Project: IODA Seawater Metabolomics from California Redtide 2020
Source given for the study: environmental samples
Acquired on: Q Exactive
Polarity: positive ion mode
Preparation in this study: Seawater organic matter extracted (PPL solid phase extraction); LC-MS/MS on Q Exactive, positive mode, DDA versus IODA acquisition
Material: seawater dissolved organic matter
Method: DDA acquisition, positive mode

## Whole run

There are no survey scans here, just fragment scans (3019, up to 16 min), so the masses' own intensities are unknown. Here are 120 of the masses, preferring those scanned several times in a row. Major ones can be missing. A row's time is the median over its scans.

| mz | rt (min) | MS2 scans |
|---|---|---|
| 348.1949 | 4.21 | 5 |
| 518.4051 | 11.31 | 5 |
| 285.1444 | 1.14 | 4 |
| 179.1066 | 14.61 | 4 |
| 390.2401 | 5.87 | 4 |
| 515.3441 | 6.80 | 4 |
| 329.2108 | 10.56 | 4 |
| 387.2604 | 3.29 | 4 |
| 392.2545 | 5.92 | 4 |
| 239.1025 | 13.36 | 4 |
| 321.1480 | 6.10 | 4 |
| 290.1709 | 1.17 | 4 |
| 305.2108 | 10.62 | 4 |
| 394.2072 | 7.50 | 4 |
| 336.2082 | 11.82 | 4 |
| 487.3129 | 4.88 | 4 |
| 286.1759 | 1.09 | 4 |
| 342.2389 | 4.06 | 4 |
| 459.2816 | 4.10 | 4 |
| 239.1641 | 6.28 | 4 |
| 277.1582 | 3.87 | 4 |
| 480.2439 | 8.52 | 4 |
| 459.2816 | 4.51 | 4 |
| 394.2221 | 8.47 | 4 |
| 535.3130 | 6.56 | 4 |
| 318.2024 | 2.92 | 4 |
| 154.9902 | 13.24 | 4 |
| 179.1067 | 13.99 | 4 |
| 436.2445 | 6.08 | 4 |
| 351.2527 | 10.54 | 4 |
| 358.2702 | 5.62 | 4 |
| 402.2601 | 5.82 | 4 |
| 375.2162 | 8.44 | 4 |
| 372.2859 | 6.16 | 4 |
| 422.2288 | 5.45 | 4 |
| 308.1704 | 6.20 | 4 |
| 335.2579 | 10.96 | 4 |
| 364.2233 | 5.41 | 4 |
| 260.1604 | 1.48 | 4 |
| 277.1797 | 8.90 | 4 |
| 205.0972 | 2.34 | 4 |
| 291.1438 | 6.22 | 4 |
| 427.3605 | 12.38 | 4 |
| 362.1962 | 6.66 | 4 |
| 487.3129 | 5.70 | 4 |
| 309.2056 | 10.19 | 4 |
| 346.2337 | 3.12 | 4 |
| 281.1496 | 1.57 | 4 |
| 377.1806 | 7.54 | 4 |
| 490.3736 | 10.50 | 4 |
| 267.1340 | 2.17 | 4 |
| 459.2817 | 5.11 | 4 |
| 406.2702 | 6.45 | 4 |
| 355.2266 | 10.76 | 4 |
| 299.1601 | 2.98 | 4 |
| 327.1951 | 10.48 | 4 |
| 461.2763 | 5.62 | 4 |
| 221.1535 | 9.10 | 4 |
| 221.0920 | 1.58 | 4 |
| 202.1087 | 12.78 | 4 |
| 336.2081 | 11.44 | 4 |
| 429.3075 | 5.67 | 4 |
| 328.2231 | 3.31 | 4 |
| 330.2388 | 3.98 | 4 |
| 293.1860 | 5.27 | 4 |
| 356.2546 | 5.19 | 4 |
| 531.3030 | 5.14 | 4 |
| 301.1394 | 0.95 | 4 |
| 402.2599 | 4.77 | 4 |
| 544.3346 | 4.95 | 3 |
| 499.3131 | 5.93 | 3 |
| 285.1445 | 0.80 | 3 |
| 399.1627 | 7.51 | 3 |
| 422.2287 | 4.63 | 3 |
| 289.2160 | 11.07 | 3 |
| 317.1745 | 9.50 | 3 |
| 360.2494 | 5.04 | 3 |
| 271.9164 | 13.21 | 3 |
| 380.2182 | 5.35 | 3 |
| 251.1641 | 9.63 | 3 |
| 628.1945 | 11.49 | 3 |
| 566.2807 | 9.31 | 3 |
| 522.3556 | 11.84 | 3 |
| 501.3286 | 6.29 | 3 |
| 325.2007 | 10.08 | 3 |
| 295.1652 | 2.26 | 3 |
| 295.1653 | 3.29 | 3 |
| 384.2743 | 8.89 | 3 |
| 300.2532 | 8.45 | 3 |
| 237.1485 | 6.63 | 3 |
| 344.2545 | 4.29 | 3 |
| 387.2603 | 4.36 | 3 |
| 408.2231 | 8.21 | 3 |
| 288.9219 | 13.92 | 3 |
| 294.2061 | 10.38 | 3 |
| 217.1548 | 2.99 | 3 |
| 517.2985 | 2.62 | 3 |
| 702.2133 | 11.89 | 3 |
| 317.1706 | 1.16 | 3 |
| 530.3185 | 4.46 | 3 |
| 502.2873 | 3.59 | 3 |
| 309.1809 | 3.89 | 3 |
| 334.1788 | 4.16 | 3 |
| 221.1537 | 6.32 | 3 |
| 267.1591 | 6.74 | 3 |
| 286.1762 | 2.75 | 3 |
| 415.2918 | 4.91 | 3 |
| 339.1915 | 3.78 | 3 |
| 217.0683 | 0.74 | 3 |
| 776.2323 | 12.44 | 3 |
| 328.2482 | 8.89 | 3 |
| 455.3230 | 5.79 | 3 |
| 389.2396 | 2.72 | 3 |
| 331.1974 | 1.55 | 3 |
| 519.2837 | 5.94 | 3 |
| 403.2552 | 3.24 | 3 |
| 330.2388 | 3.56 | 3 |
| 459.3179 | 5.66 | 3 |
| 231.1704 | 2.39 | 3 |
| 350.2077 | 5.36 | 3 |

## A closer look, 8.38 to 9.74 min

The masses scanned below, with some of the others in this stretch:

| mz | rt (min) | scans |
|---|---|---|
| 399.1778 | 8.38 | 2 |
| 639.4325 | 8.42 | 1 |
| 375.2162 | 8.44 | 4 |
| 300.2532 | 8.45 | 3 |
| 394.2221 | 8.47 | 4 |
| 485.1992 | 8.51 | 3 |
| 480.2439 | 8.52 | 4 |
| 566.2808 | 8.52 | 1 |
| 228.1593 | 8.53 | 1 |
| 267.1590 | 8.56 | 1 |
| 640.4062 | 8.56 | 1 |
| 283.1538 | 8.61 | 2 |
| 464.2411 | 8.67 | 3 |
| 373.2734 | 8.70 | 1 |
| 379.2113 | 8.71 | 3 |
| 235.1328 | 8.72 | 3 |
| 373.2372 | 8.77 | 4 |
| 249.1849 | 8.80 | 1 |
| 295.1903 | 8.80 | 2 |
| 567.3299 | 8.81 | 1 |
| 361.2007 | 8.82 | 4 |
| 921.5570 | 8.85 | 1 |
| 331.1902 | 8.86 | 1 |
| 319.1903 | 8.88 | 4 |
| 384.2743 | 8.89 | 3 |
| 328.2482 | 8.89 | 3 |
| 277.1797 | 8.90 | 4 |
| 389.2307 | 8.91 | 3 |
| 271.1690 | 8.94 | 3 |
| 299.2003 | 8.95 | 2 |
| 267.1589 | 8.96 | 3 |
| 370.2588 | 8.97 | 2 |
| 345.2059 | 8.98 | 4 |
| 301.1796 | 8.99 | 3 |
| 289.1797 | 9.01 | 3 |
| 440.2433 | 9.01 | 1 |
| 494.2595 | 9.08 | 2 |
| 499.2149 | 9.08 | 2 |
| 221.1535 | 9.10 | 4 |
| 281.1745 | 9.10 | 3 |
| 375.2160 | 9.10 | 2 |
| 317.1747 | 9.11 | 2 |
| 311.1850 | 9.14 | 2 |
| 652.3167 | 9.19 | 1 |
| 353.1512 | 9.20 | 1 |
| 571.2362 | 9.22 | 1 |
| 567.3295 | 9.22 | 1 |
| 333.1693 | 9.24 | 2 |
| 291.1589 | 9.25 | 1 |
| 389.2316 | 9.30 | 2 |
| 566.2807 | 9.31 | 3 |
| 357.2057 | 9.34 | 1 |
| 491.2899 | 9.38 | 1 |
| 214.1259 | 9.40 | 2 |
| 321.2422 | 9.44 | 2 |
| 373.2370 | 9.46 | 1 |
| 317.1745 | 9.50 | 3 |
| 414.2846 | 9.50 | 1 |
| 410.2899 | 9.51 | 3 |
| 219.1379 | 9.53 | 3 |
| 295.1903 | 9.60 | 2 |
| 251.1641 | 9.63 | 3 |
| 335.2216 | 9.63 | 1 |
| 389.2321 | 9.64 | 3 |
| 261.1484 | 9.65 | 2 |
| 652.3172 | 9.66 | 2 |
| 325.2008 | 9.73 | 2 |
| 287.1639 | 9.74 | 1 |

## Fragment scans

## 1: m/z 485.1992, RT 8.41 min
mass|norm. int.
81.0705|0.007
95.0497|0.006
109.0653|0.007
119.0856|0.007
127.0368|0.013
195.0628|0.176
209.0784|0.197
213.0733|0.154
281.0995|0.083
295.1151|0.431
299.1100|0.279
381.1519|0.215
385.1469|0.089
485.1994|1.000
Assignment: Ion C21H34NaO11+, likely [M+Na]+ of C21H34O11; structure open. (p = 1.00). Likely class: Carboxylic acids and derivatives.
Peaks:
- 485.1994 C21H34NaO11+ (precursor)
- 385.1469 C16H26NaO9+ (loss of C5H8O2)
- 381.1519 C17H26NaO8+ (loss of C4H8O3)
- 299.1100 C12H20NaO7+ (loss of C9H14O4)
- 295.1151 C13H20NaO6+ (loss of C8H14O5)
- 281.0995 C12H18NaO6+
- 213.0733 C8H14NaO5+
- 209.0784 C9H14NaO4+
- 195.0628 C8H12NaO4+
Structure candidates for C21H34O11 [M+Na]+, most likely first:
- COC(=O)CC(C)OC(=O)CC(C)OC(=O)CC(C)OC(=O)CC(C)OC(=O)CC(C)O (in silico): 0.23
- something else: 0.77

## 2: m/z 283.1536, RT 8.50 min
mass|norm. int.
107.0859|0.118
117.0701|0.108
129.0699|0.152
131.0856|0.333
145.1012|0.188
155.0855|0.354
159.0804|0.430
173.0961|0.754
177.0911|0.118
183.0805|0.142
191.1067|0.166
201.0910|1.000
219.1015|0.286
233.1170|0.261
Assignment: Ion C15H23O5+, likely [M+H]+ of C15H22O5; structure open. (p = 0.89).
Peaks:
- 233.1170 C14H17O3+
- 219.1015 C13H15O3+
- 201.0910 C13H13O2+
- 191.1067 C12H15O2+ (loss of C3H8O3)
- 183.0805 C13H11O+
- 177.0911 C11H13O2+ (loss of C4H10O3)
- 173.0961 C12H13O+
- 155.0855 C12H11+
- 145.1012 C11H13+ (loss of C4H10O5)
- 131.0856 C10H11+ (loss of C5H12O5)
- 129.0699 C10H9+
- 117.0701 C9H9+ (loss of C6H14O5)
- 107.0859 C8H11+ (loss of C7H12O5)

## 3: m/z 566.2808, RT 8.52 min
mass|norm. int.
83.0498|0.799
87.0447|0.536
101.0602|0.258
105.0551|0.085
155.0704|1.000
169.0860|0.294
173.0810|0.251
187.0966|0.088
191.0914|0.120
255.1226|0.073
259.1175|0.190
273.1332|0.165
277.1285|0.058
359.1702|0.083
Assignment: Ion C25H44NO13+, likely [M+NH4]+ of C25H40O13; structure open. (p = 1.00). Likely class: Carboxylic acids and derivatives.
Peaks:
- 359.1702 C17H27O8+
- 277.1285 C12H21O7+
- 273.1332 C13H21O6+
- 259.1175 C12H19O6+
- 255.1226 C13H19O5+
- 191.0914 C8H15O5+
- 187.0966 C9H15O4+
- 173.0810 C8H13O4+
- 169.0860 C9H13O3+
- 155.0704 C8H11O3+
- 105.0551 C4H9O3+
- 101.0602 C5H9O2+
- 87.0447 C4H7O2+
- 83.0498 C5H7O+

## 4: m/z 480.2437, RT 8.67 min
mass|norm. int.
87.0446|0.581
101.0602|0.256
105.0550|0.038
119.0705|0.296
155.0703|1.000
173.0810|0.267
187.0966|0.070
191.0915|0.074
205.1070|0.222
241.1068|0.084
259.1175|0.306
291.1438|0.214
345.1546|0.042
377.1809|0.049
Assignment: This mass peaks at the same time as that of scan 1, and the two masses fit one molecule, C21H34O11, as [M+Na]+ there and [M+NH4]+ here. So this ion is probably C21H38NO11+.
Peaks:
- 377.1809 C17H29O9+ (loss of C4H9NO2)
- 345.1546 C16H25O8+ (loss of C5H13NO3)
- 291.1438 C13H23O7+ (loss of C8H15NO4)
- 259.1175 C12H19O6+
- 241.1068 C12H17O5+
- 205.1070 C9H17O5+
- 191.0915 C8H15O5+
- 187.0966 C9H15O4+
- 173.0810 C8H13O4+
- 155.0703 C8H11O3+
- 119.0705 C5H11O3+
- 101.0602 C5H9O2+
- 87.0446 C4H7O2+
Structure candidates for C21H34O11 [M+NH4]+, most likely first:
- COC(=O)CC(C)OC(=O)CC(C)OC(=O)CC(C)OC(=O)CC(C)OC(=O)CC(C)O (in silico): 0.18
- something else: 0.82

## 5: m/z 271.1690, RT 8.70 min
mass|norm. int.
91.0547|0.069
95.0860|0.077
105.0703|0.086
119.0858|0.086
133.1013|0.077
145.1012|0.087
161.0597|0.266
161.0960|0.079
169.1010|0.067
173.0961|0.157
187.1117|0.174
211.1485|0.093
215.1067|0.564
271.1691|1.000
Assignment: Composition C18H23O2+; not identified further. (p = 1.00).
Peaks:
- 271.1691 C18H23O2+ (precursor)
- 215.1067 C14H15O2+ (loss of C4H8)
- 211.1485 C16H19+ (loss of C2H4O2)
- 187.1117 C13H15O+ (loss of C5H8O)
- 173.0961 C12H13O+ (loss of C6H10O)
- 169.1010 C13H13+ (loss of C5H10O2)
- 161.0960 C11H13O+ (loss of C7H10O)
- 161.0597 C10H9O2+ (loss of C8H14)
- 145.1012 C11H13+ (loss of C7H10O2)
- 133.1013 C10H13+ (loss of C8H10O2)
- 119.0858 C9H11+ (loss of C9H12O2)
- 105.0703 C8H9+ (loss of C10H14O2)
- 95.0860 C7H11+ (loss of C11H12O2)
- 91.0547 C7H7+ (loss of C11H16O2)

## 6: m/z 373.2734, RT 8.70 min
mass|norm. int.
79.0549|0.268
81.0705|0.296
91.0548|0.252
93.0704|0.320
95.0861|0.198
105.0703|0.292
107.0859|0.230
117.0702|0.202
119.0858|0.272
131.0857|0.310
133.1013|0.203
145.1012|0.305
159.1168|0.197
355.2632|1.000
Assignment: Composition C24H37O3+; not identified further. (p = 1.00).
Peaks:
- 355.2632 C24H35O2+ (loss of H2O)
- 159.1168 C12H15+
- 145.1012 C11H13+
- 133.1013 C10H13+
- 131.0857 C10H11+
- 119.0858 C9H11+
- 117.0702 C9H9+
- 107.0859 C8H11+
- 105.0703 C8H9+
- 95.0861 C7H11+
- 93.0704 C7H9+
- 91.0548 C7H7+
- 81.0705 C6H9+
- 79.0549 C6H7+

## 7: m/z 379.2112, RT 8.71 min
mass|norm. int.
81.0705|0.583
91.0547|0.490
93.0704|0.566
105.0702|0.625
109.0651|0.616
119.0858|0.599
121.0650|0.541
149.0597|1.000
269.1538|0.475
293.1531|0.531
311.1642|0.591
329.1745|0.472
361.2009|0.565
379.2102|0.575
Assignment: Ion C21H31O6+, likely [M+H]+ of C21H30O6; structure open. (p = 0.78).
Peaks:
- 379.2102 C21H31O6+ (precursor)
- 361.2009 C21H29O5+ (loss of H2O)
- 329.1745 C20H25O4+
- 311.1642 C20H23O3+
- 293.1531 C20H21O2+
- 269.1538 C18H21O2+
- 149.0597 C9H9O2+
- 121.0650 C8H9O+
- 119.0858 C9H11+
- 109.0651 C7H9O+
- 105.0702 C8H9+
- 93.0704 C7H9+
- 91.0547 C7H7+
- 81.0705 C6H9+

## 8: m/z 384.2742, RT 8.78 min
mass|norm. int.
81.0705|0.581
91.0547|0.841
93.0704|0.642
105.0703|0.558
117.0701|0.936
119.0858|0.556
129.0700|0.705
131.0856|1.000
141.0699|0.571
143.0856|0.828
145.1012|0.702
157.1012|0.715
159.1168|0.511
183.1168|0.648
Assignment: Composition C21H38NO5+; not identified further. (p = 0.99).
Peaks:
- 183.1168 C14H15+
- 159.1168 C12H15+
- 157.1012 C12H13+
- 145.1012 C11H13+
- 143.0856 C11H11+
- 141.0699 C11H9+
- 131.0856 C10H11+
- 129.0700 C10H9+
- 119.0858 C9H11+
- 117.0701 C9H9+
- 105.0703 C8H9+
- 93.0704 C7H9+
- 91.0547 C7H7+
- 81.0705 C6H9+

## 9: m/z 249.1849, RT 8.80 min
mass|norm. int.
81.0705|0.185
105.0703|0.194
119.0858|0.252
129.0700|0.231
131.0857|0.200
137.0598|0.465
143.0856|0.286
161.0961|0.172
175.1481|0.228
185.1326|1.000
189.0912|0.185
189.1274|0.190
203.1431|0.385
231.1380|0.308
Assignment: Composition C16H25O2+; not identified further. (p = 1.00).
Peaks:
- 203.1431 C14H19O+ (loss of C2H6O)
- 189.1274 C13H17O+ (loss of C3H8O)
- 185.1326 C14H17+
- 175.1481 C13H19+ (loss of C3H6O2)
- 161.0961 C11H13O+ (loss of C5H12O)
- 137.0598 C8H9O2+ (loss of C8H16)
- 131.0857 C10H11+ (loss of C6H14O2)
- 129.0700 C10H9+
- 119.0858 C9H11+ (loss of C7H14O2)
- 105.0703 C8H9+ (loss of C8H16O2)
- 81.0705 C6H9+ (loss of C10H16O2)

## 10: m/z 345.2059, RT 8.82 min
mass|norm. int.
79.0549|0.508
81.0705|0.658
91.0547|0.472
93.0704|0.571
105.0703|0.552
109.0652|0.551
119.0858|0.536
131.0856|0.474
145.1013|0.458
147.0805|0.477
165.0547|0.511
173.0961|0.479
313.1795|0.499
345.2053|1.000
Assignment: Composition C21H29O4+; not identified further. (p = 1.00).
Peaks:
- 345.2053 C21H29O4+ (precursor)
- 313.1795 C20H25O3+ (loss of CH4O)
- 173.0961 C12H13O+ (loss of C9H16O3)
- 165.0547 C9H9O3+ (loss of C12H20O)
- 147.0805 C10H11O+ (loss of C11H18O3)
- 145.1013 C11H13+
- 131.0856 C10H11+
- 119.0858 C9H11+
- 109.0652 C7H9O+
- 105.0703 C8H9+
- 93.0704 C7H9+
- 91.0547 C7H7+
- 81.0705 C6H9+
- 79.0549 C6H7+

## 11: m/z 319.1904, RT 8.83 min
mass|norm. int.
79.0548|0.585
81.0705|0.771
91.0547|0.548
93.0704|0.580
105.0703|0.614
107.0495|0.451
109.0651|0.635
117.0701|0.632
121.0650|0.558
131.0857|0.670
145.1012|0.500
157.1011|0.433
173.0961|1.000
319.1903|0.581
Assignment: Composition C19H27O4+; not identified further. (p = 1.00).
Peaks:
- 319.1903 C19H27O4+ (precursor)
- 173.0961 C12H13O+ (loss of C7H14O3)
- 157.1011 C12H13+ (loss of C7H14O4)
- 145.1012 C11H13+ (loss of C8H14O4)
- 131.0857 C10H11+ (loss of C9H16O4)
- 121.0650 C8H9O+ (loss of C11H18O3)
- 117.0701 C9H9+
- 109.0651 C7H9O+
- 107.0495 C7H7O+
- 105.0703 C8H9+
- 93.0704 C7H9+
- 91.0547 C7H7+
- 81.0705 C6H9+
- 79.0548 C6H7+

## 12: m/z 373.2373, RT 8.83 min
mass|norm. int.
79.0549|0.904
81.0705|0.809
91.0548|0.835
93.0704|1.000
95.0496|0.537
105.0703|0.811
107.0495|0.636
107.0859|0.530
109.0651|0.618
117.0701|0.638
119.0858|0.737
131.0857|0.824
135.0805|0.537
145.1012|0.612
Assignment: Level 3: C23H32O4 | [M+H]+ | Prorenoate or isomer | CC12CCC(=O)C=C1C1CC1C1C2CCC2(C)C1CCC2(O)CCC(=O)O.
Peaks:
- 145.1012 C11H13+
- 135.0805 C9H11O+
- 131.0857 C10H11+
- 119.0858 C9H11+
- 117.0701 C9H9+
- 109.0651 C7H9O+
- 107.0859 C8H11+
- 105.0703 C8H9+
- 93.0704 C7H9+
- 91.0548 C7H7+
- 81.0705 C6H9+
- 79.0549 C6H7+

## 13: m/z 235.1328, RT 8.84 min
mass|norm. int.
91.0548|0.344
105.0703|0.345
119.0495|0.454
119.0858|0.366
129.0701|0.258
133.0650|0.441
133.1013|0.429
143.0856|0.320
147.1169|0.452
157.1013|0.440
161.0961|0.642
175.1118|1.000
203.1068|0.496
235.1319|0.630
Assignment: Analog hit: a known compound | COC(=O)C1=CC(O)C23OC1CC2(C)CCC(C(C)C)O3 | [M+H-2H2O]+ | delta -26.0157 | -C2H2. That gives C14H19O3+. Treat the relationship as a lead only.
Peaks:
- 235.1319 C14H19O3+ (precursor)
- 203.1068 C13H15O2+ (loss of CH4O)
- 175.1118 C12H15O+ (loss of C2H4O2)
- 161.0961 C11H13O+ (loss of C3H6O2)
- 157.1013 C12H13+ (loss of C2H6O3)
- 147.1169 C11H15+ (loss of C3H4O3)
- 143.0856 C11H11+ (loss of C3H8O3)
- 133.1013 C10H13+ (loss of C4H6O3)
- 133.0650 C9H9O+ (loss of C5H10O2)
- 129.0701 C10H9+ (loss of C4H10O3)
- 119.0858 C9H11+ (loss of C5H8O3)
- 119.0495 C8H7O+ (loss of C6H12O2)
- 105.0703 C8H9+ (loss of C6H10O3)
- 91.0548 C7H7+ (loss of C7H12O3)

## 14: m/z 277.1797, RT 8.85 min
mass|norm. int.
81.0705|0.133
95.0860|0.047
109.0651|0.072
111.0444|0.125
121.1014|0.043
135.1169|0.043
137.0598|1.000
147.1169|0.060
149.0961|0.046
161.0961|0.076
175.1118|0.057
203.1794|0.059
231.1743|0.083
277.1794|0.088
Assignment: Composition C17H25O3+; not identified further. (p = 1.00).
Peaks:
- 277.1794 C17H25O3+ (precursor)
- 231.1743 C16H23O+ (loss of CH2O2)
- 203.1794 C15H23+ (loss of C2H2O3)
- 175.1118 C12H15O+ (loss of C5H10O2)
- 161.0961 C11H13O+ (loss of C6H12O2)
- 149.0961 C10H13O+ (loss of C7H12O2)
- 147.1169 C11H15+ (loss of C6H10O3)
- 137.0598 C8H9O2+ (loss of C9H16O)
- 135.1169 C10H15+ (loss of C7H10O3)
- 121.1014 C9H13+ (loss of C8H12O3)
- 111.0444 C6H7O2+ (loss of C11H18O)
- 109.0651 C7H9O+ (loss of C10H16O2)
- 95.0860 C7H11+ (loss of C10H14O3)
- 81.0705 C6H9+ (loss of C11H16O3)

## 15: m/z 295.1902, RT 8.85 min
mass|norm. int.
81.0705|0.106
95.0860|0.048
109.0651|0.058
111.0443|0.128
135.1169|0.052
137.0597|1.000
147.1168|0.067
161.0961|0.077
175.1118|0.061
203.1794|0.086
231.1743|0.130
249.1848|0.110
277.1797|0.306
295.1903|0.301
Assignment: Ion C17H27O4+, likely [M+H]+ of C17H26O4; structure open. (p = 0.85).
Peaks:
- 295.1903 C17H27O4+ (precursor)
- 277.1797 C17H25O3+ (loss of H2O)
- 249.1848 C16H25O2+ (loss of CH2O2)
- 231.1743 C16H23O+ (loss of CH2O2 + H2O)
- 203.1794 C15H23+ (loss of C2H4O4)
- 175.1118 C12H15O+ (loss of C5H12O3)
- 161.0961 C11H13O+ (loss of C6H14O3)
- 147.1168 C11H15+ (loss of C6H12O4)
- 137.0597 C8H9O2+ (loss of C9H18O2)
- 135.1169 C10H15+ (loss of C7H12O4)
- 111.0443 C6H7O2+ (loss of C11H20O2)
- 109.0651 C7H9O+ (loss of C10H18O3)
- 95.0860 C7H11+
- 81.0705 C6H9+

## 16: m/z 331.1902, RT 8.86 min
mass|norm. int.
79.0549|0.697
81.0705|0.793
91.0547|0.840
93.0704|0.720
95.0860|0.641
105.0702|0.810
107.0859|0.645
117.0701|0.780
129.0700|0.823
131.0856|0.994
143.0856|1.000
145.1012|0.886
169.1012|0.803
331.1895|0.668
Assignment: Level 3: related to the [M+H]+ ion of 4-Androsten-11beta-ol-3,17-dione, CC12CC(O)C3C(CCC4=CC(=O)CCC43C)C1CCC2=O, with +CO (+27.9949 Da). Formula C20H26O4, [M+H]+. Treat the relationship as a lead only.
Peaks:
- 331.1895 C20H27O4+ (precursor)
- 169.1012 C13H13+ (loss of C7H14O4)
- 145.1012 C11H13+ (loss of C9H14O4)
- 143.0856 C11H11+ (loss of C9H16O4)
- 131.0856 C10H11+
- 129.0700 C10H9+
- 117.0701 C9H9+
- 107.0859 C8H11+
- 105.0702 C8H9+
- 95.0860 C7H11+
- 93.0704 C7H9+
- 91.0547 C7H7+
- 81.0705 C6H9+
- 79.0549 C6H7+

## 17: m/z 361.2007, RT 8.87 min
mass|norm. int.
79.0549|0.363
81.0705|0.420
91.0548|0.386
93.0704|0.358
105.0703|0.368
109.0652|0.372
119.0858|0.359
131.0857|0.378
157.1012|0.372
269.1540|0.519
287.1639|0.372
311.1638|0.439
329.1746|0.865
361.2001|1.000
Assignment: Composition C21H29O5+; not identified further. (p = 1.00).
Peaks:
- 361.2001 C21H29O5+ (precursor)
- 329.1746 C20H25O4+ (loss of CH4O)
- 311.1638 C20H23O3+
- 287.1639 C18H23O3+ (loss of C3H6O2)
- 269.1540 C18H21O2+ (loss of C3H8O3)
- 157.1012 C12H13+
- 131.0857 C10H11+
- 119.0858 C9H11+
- 109.0652 C7H9O+
- 105.0703 C8H9+
- 93.0704 C7H9+
- 91.0548 C7H7+
- 81.0705 C6H9+
- 79.0549 C6H7+

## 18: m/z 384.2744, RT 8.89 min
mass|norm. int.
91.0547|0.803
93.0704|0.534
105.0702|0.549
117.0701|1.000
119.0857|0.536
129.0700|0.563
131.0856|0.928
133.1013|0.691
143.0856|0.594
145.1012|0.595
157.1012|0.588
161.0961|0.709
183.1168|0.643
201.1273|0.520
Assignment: Composition C21H38NO5+; not identified further. (p = 0.99).
Peaks:
- 201.1273 C14H17O+
- 183.1168 C14H15+
- 161.0961 C11H13O+
- 157.1012 C12H13+
- 145.1012 C11H13+
- 143.0856 C11H11+
- 133.1013 C10H13+
- 131.0856 C10H11+
- 129.0700 C10H9+
- 119.0857 C9H11+
- 117.0701 C9H9+
- 105.0702 C8H9+
- 93.0704 C7H9+
- 91.0547 C7H7+

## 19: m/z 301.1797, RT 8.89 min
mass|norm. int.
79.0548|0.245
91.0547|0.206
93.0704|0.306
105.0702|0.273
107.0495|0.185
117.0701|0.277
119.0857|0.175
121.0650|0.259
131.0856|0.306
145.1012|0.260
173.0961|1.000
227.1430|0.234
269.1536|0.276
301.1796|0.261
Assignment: Composition C19H25O3+; not identified further. (p = 1.00).
Peaks:
- 301.1796 C19H25O3+ (precursor)
- 269.1536 C18H21O2+ (loss of CH4O)
- 227.1430 C16H19O+ (loss of C3H6O2)
- 173.0961 C12H13O+ (loss of C7H12O2)
- 145.1012 C11H13+ (loss of C8H12O3)
- 131.0856 C10H11+ (loss of C9H14O3)
- 121.0650 C8H9O+ (loss of C11H16O2)
- 119.0857 C9H11+ (loss of C10H14O3)
- 117.0701 C9H9+ (loss of C10H16O3)
- 107.0495 C7H7O+ (loss of C12H18O2)
- 105.0702 C8H9+ (loss of C11H16O3)
- 93.0704 C7H9+
- 91.0547 C7H7+
- 79.0548 C6H7+

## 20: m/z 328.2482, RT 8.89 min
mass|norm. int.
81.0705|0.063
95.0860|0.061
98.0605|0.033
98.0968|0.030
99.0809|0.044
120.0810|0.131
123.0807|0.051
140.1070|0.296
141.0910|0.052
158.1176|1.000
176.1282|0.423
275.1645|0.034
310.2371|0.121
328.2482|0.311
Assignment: C18H33NO4, [M+H]+: CC(C)CC1NC(=O)CCCCCCCC(C)OC(=O)CC1O or an isomer (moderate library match).
Peaks:
- 328.2482 C18H34NO4+ (precursor)
- 310.2371 C18H32NO3+ (loss of H2O)
- 176.1282 C8H18NO3+ (loss of C10H16O)
- 158.1176 C8H16NO2+ (loss of C10H18O2)
- 140.1070 C8H14NO+ (loss of C10H20O3)
- 123.0807 C8H11O+

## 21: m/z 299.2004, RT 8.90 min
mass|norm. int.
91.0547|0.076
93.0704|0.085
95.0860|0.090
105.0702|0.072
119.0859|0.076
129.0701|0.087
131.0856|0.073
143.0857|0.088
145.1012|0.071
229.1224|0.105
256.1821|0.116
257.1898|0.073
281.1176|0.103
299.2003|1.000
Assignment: Composition C20H27O2+; not identified further. (p = 0.99).
Peaks:
- 299.2003 C20H27O2+ (precursor)
- 257.1898 C18H25O+ (loss of C2H2O)
- 256.1821 C18H24O+•
- 229.1224 C15H17O2+ (loss of C5H10)
- 145.1012 C11H13+ (loss of C9H14O2)
- 143.0857 C11H11+ (loss of C9H16O2)
- 131.0856 C10H11+ (loss of C10H16O2)
- 129.0701 C10H9+ (loss of C10H18O2)
- 119.0859 C9H11+ (loss of C11H16O2)
- 105.0702 C8H9+ (loss of C12H18O2)
- 95.0860 C7H11+
- 93.0704 C7H9+
- 91.0547 C7H7+

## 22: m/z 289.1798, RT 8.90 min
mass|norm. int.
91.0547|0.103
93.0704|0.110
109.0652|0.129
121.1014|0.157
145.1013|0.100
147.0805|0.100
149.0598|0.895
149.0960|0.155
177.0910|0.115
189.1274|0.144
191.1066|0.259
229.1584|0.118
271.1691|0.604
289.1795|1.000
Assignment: Composition C18H25O3+; not identified further. (p = 1.00).
Peaks:
- 289.1795 C18H25O3+ (precursor)
- 271.1691 C18H23O2+ (loss of H2O)
- 229.1584 C16H21O+ (loss of C2H4O2)
- 191.1066 C12H15O2+ (loss of C6H10O)
- 189.1274 C13H17O+ (loss of C5H8O2)
- 177.0910 C11H13O2+ (loss of C7H12O)
- 149.0960 C10H13O+ (loss of C8H12O2)
- 149.0598 C9H9O2+ (loss of C9H16O)
- 147.0805 C10H11O+ (loss of C8H14O2)
- 145.1013 C11H13+ (loss of C7H12O3)
- 121.1014 C9H13+ (loss of C9H12O3)
- 109.0652 C7H9O+ (loss of C11H16O2)
- 93.0704 C7H9+ (loss of C11H16O3)
- 91.0547 C7H7+ (loss of C11H18O3)

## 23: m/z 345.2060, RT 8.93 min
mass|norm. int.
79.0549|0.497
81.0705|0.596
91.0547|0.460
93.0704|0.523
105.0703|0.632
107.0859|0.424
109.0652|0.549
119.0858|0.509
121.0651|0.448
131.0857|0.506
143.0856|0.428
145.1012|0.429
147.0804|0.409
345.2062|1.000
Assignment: Composition C21H29O4+; not identified further. (p = 1.00).
Peaks:
- 345.2062 C21H29O4+ (precursor)
- 147.0804 C10H11O+ (loss of C11H18O3)
- 145.1012 C11H13+
- 143.0856 C11H11+
- 131.0857 C10H11+
- 121.0651 C8H9O+
- 119.0858 C9H11+
- 109.0652 C7H9O+
- 107.0859 C8H11+
- 105.0703 C8H9+
- 93.0704 C7H9+
- 91.0547 C7H7+
- 81.0705 C6H9+
- 79.0549 C6H7+

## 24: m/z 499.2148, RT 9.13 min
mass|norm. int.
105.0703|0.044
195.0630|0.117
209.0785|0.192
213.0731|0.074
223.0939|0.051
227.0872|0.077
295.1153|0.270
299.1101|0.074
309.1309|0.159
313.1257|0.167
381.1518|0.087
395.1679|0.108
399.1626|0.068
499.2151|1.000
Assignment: Ion C22H36NaO11+, likely [M+Na]+ of C22H36O11; structure open. This scan alone may not settle the call. (p = 0.88).
Peaks:
- 499.2151 C22H36NaO11+ (precursor)
- 399.1626 C17H28NaO9+ (loss of C5H8O2)
- 395.1679 C18H28NaO8+ (loss of C4H8O3)
- 381.1518 C17H26NaO8+ (loss of C5H10O3)
- 313.1257 C13H22NaO7+ (loss of C9H14O4)
- 309.1309 C14H22NaO6+ (loss of C8H14O5)
- 299.1101 C12H20NaO7+
- 295.1153 C13H20NaO6+
- 223.0939 C10H16NaO4+
- 213.0731 C8H14NaO5+
- 209.0785 C9H14NaO4+
- 195.0630 C8H12NaO4+
- 105.0703 C8H9+

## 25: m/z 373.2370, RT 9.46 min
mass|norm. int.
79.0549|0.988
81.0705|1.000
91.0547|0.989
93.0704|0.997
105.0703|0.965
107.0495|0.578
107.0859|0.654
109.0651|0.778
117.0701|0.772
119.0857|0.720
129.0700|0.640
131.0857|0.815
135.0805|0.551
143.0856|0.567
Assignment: [M+H]+ of C23H32O4. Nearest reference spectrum Prorenoate, CC12CCC(=O)C=C1C1CC1C1C2CCC2(C)C1CCC2(O)CCC(=O)O; the fit is partial, so an isomer is as likely. Belongs to Lipids and lipid-like molecules > Steroids and steroid derivatives.
Peaks:
- 143.0856 C11H11+
- 135.0805 C9H11O+
- 131.0857 C10H11+
- 129.0700 C10H9+
- 119.0857 C9H11+
- 117.0701 C9H9+
- 109.0651 C7H9O+
- 107.0859 C8H11+
- 105.0703 C8H9+
- 93.0704 C7H9+
- 91.0547 C7H7+
- 81.0705 C6H9+
- 79.0549 C6H7+

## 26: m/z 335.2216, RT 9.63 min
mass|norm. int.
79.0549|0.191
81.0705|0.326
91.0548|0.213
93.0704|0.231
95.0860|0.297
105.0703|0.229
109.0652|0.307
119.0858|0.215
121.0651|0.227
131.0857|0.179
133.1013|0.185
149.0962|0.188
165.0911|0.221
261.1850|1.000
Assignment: Ion C20H31O4+, likely [M+H]+ of C20H30O4; structure open. (p = 0.82).
Peaks:
- 261.1850 C17H25O2+ (loss of C3H6O2)
- 165.0911 C10H13O2+ (loss of C10H18O2)
- 149.0962 C10H13O+ (loss of C10H18O3)
- 133.1013 C10H13+
- 131.0857 C10H11+
- 121.0651 C8H9O+
- 119.0858 C9H11+
- 109.0652 C7H9O+
- 105.0703 C8H9+
- 95.0860 C7H11+
- 93.0704 C7H9+
- 91.0548 C7H7+
- 81.0705 C6H9+
- 79.0549 C6H7+

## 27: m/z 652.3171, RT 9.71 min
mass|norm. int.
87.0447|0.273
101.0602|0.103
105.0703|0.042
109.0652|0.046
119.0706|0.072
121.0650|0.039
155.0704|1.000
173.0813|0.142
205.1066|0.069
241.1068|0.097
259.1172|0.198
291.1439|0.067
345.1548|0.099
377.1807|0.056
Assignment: Ion C29H50NO15+, likely [M+NH4]+ of C29H46O15; structure open. (p = 0.90). Likely class: Carboxylic acids and derivatives.
Peaks:
- 377.1807 C17H29O9+
- 345.1548 C16H25O8+
- 291.1439 C13H23O7+
- 259.1172 C12H19O6+
- 241.1068 C12H17O5+
- 205.1066 C9H17O5+
- 173.0813 C8H13O4+
- 155.0704 C8H11O3+
- 119.0706 C5H11O3+
- 109.0652 C7H9O+
- 105.0703 C8H9+
- 101.0602 C5H9O2+
- 87.0447 C4H7O2+
Structure candidates for C29H46O15 [M+NH4]+, most likely first:
- COC(=O)CC(C)OC(=O)CC(C)OC(=O)CC(C)OC(=O)CC(C)OC(=O)CC(C)OC(=O)CC(C)OC(=O)CC(C)O (in silico): 0.15
- something else: 0.85

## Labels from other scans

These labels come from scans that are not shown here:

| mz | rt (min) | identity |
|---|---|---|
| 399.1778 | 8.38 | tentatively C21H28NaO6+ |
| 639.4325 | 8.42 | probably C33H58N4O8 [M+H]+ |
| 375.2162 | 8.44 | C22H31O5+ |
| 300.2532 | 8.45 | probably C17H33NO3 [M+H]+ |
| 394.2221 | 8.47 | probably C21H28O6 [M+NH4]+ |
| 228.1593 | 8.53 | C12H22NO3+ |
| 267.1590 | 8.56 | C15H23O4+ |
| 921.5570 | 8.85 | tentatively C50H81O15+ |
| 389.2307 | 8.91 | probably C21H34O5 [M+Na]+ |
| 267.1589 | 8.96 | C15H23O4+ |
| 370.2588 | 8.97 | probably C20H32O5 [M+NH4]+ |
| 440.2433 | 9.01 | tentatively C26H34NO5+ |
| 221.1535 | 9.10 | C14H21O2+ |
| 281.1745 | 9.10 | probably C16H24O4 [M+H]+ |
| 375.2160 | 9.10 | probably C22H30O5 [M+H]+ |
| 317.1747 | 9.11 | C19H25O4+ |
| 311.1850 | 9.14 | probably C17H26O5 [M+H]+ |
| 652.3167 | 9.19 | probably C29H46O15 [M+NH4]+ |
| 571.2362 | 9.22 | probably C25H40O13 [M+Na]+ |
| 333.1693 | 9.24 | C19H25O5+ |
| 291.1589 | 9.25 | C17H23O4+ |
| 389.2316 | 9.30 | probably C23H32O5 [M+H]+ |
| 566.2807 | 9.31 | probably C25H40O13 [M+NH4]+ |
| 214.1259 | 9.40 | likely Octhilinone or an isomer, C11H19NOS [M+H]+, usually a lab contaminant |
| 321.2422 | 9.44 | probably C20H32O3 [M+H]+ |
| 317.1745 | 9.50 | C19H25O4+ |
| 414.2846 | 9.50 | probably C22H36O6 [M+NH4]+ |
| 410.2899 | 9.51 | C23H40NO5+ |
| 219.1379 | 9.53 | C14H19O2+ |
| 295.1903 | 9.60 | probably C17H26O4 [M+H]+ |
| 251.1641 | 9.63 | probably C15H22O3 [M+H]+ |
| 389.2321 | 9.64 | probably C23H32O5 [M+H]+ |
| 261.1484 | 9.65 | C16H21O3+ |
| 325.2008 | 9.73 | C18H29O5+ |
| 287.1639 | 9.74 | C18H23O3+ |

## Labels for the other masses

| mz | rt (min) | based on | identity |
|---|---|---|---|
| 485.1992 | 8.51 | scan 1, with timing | probably [M+Na]+ of the molecule that gives 480.2439 (C21H34O11) |
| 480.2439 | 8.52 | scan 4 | probably C21H34O11 [M+NH4]+ |
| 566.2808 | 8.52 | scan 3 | probably C25H40O13 [M+NH4]+ |
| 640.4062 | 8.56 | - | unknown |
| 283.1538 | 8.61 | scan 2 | probably C15H22O5 [M+H]+ |
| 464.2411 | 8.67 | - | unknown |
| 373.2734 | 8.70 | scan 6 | C24H37O3+ |
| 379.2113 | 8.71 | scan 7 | probably C21H30O6 [M+H]+ |
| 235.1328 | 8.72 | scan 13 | C14H19O3+ |
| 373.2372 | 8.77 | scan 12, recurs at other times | tentatively Prorenoate or an isomer, C23H32O4 [M+H]+ (perhaps background, or a peak's tail) |
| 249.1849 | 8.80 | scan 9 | C16H25O2+ |
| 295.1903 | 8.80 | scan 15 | probably C17H26O4 [M+H]+ |
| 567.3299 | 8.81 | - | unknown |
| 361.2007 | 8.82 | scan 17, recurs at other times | C21H29O5+ (perhaps background, or a peak's tail) |
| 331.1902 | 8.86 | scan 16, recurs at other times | probably C20H26O4 [M+H]+ (perhaps background, or a peak's tail) |
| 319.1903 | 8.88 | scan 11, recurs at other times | C19H27O4+ (perhaps background, or a peak's tail) |
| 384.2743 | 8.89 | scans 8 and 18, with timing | probably [M+NH4]+ of the molecule that gives 389.2307 (C21H34O5) |
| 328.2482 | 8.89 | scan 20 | tentatively CC(C)CC1NC(=O)CCCCCCCC(C)OC(=O)CC1O or an isomer, C18H33NO4 [M+H]+ |
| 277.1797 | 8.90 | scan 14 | C17H25O3+ |
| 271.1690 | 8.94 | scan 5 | C18H23O2+ |
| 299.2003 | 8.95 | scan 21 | C20H27O2+ |
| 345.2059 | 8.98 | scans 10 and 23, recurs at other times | C21H29O4+ (perhaps background, or a peak's tail) |
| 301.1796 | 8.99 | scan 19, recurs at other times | C19H25O3+ (perhaps background, or a peak's tail) |
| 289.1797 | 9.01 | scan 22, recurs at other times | C18H25O3+ (perhaps background, or a peak's tail) |
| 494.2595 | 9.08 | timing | probably [M+NH4]+ of the molecule that gives 499.2149 (C22H36O11) |
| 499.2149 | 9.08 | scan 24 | probably C22H36O11 [M+Na]+ |
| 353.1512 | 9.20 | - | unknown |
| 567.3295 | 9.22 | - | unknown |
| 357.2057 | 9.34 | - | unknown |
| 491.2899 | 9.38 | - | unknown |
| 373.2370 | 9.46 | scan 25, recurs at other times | tentatively Prorenoate or an isomer, C23H32O4 [M+H]+ (perhaps background, or a peak's tail) |
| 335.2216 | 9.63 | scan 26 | probably C20H30O4 [M+H]+ |
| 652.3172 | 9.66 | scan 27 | probably C29H46O15 [M+NH4]+ |

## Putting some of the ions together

- At 8.52 min, 2 masses probably come from one molecule, C21H34O11: 480.2439 [M+NH4]+ and 485.1992 [M+Na]+.
- At 8.91 min, 2 masses probably come from one molecule, C21H34O5: 389.2307 [M+Na]+ and 384.2743 [M+NH4]+.
- At 9.08 min, 2 masses probably come from one molecule, C22H36O11: 499.2149 [M+Na]+ and 494.2595 [M+NH4]+.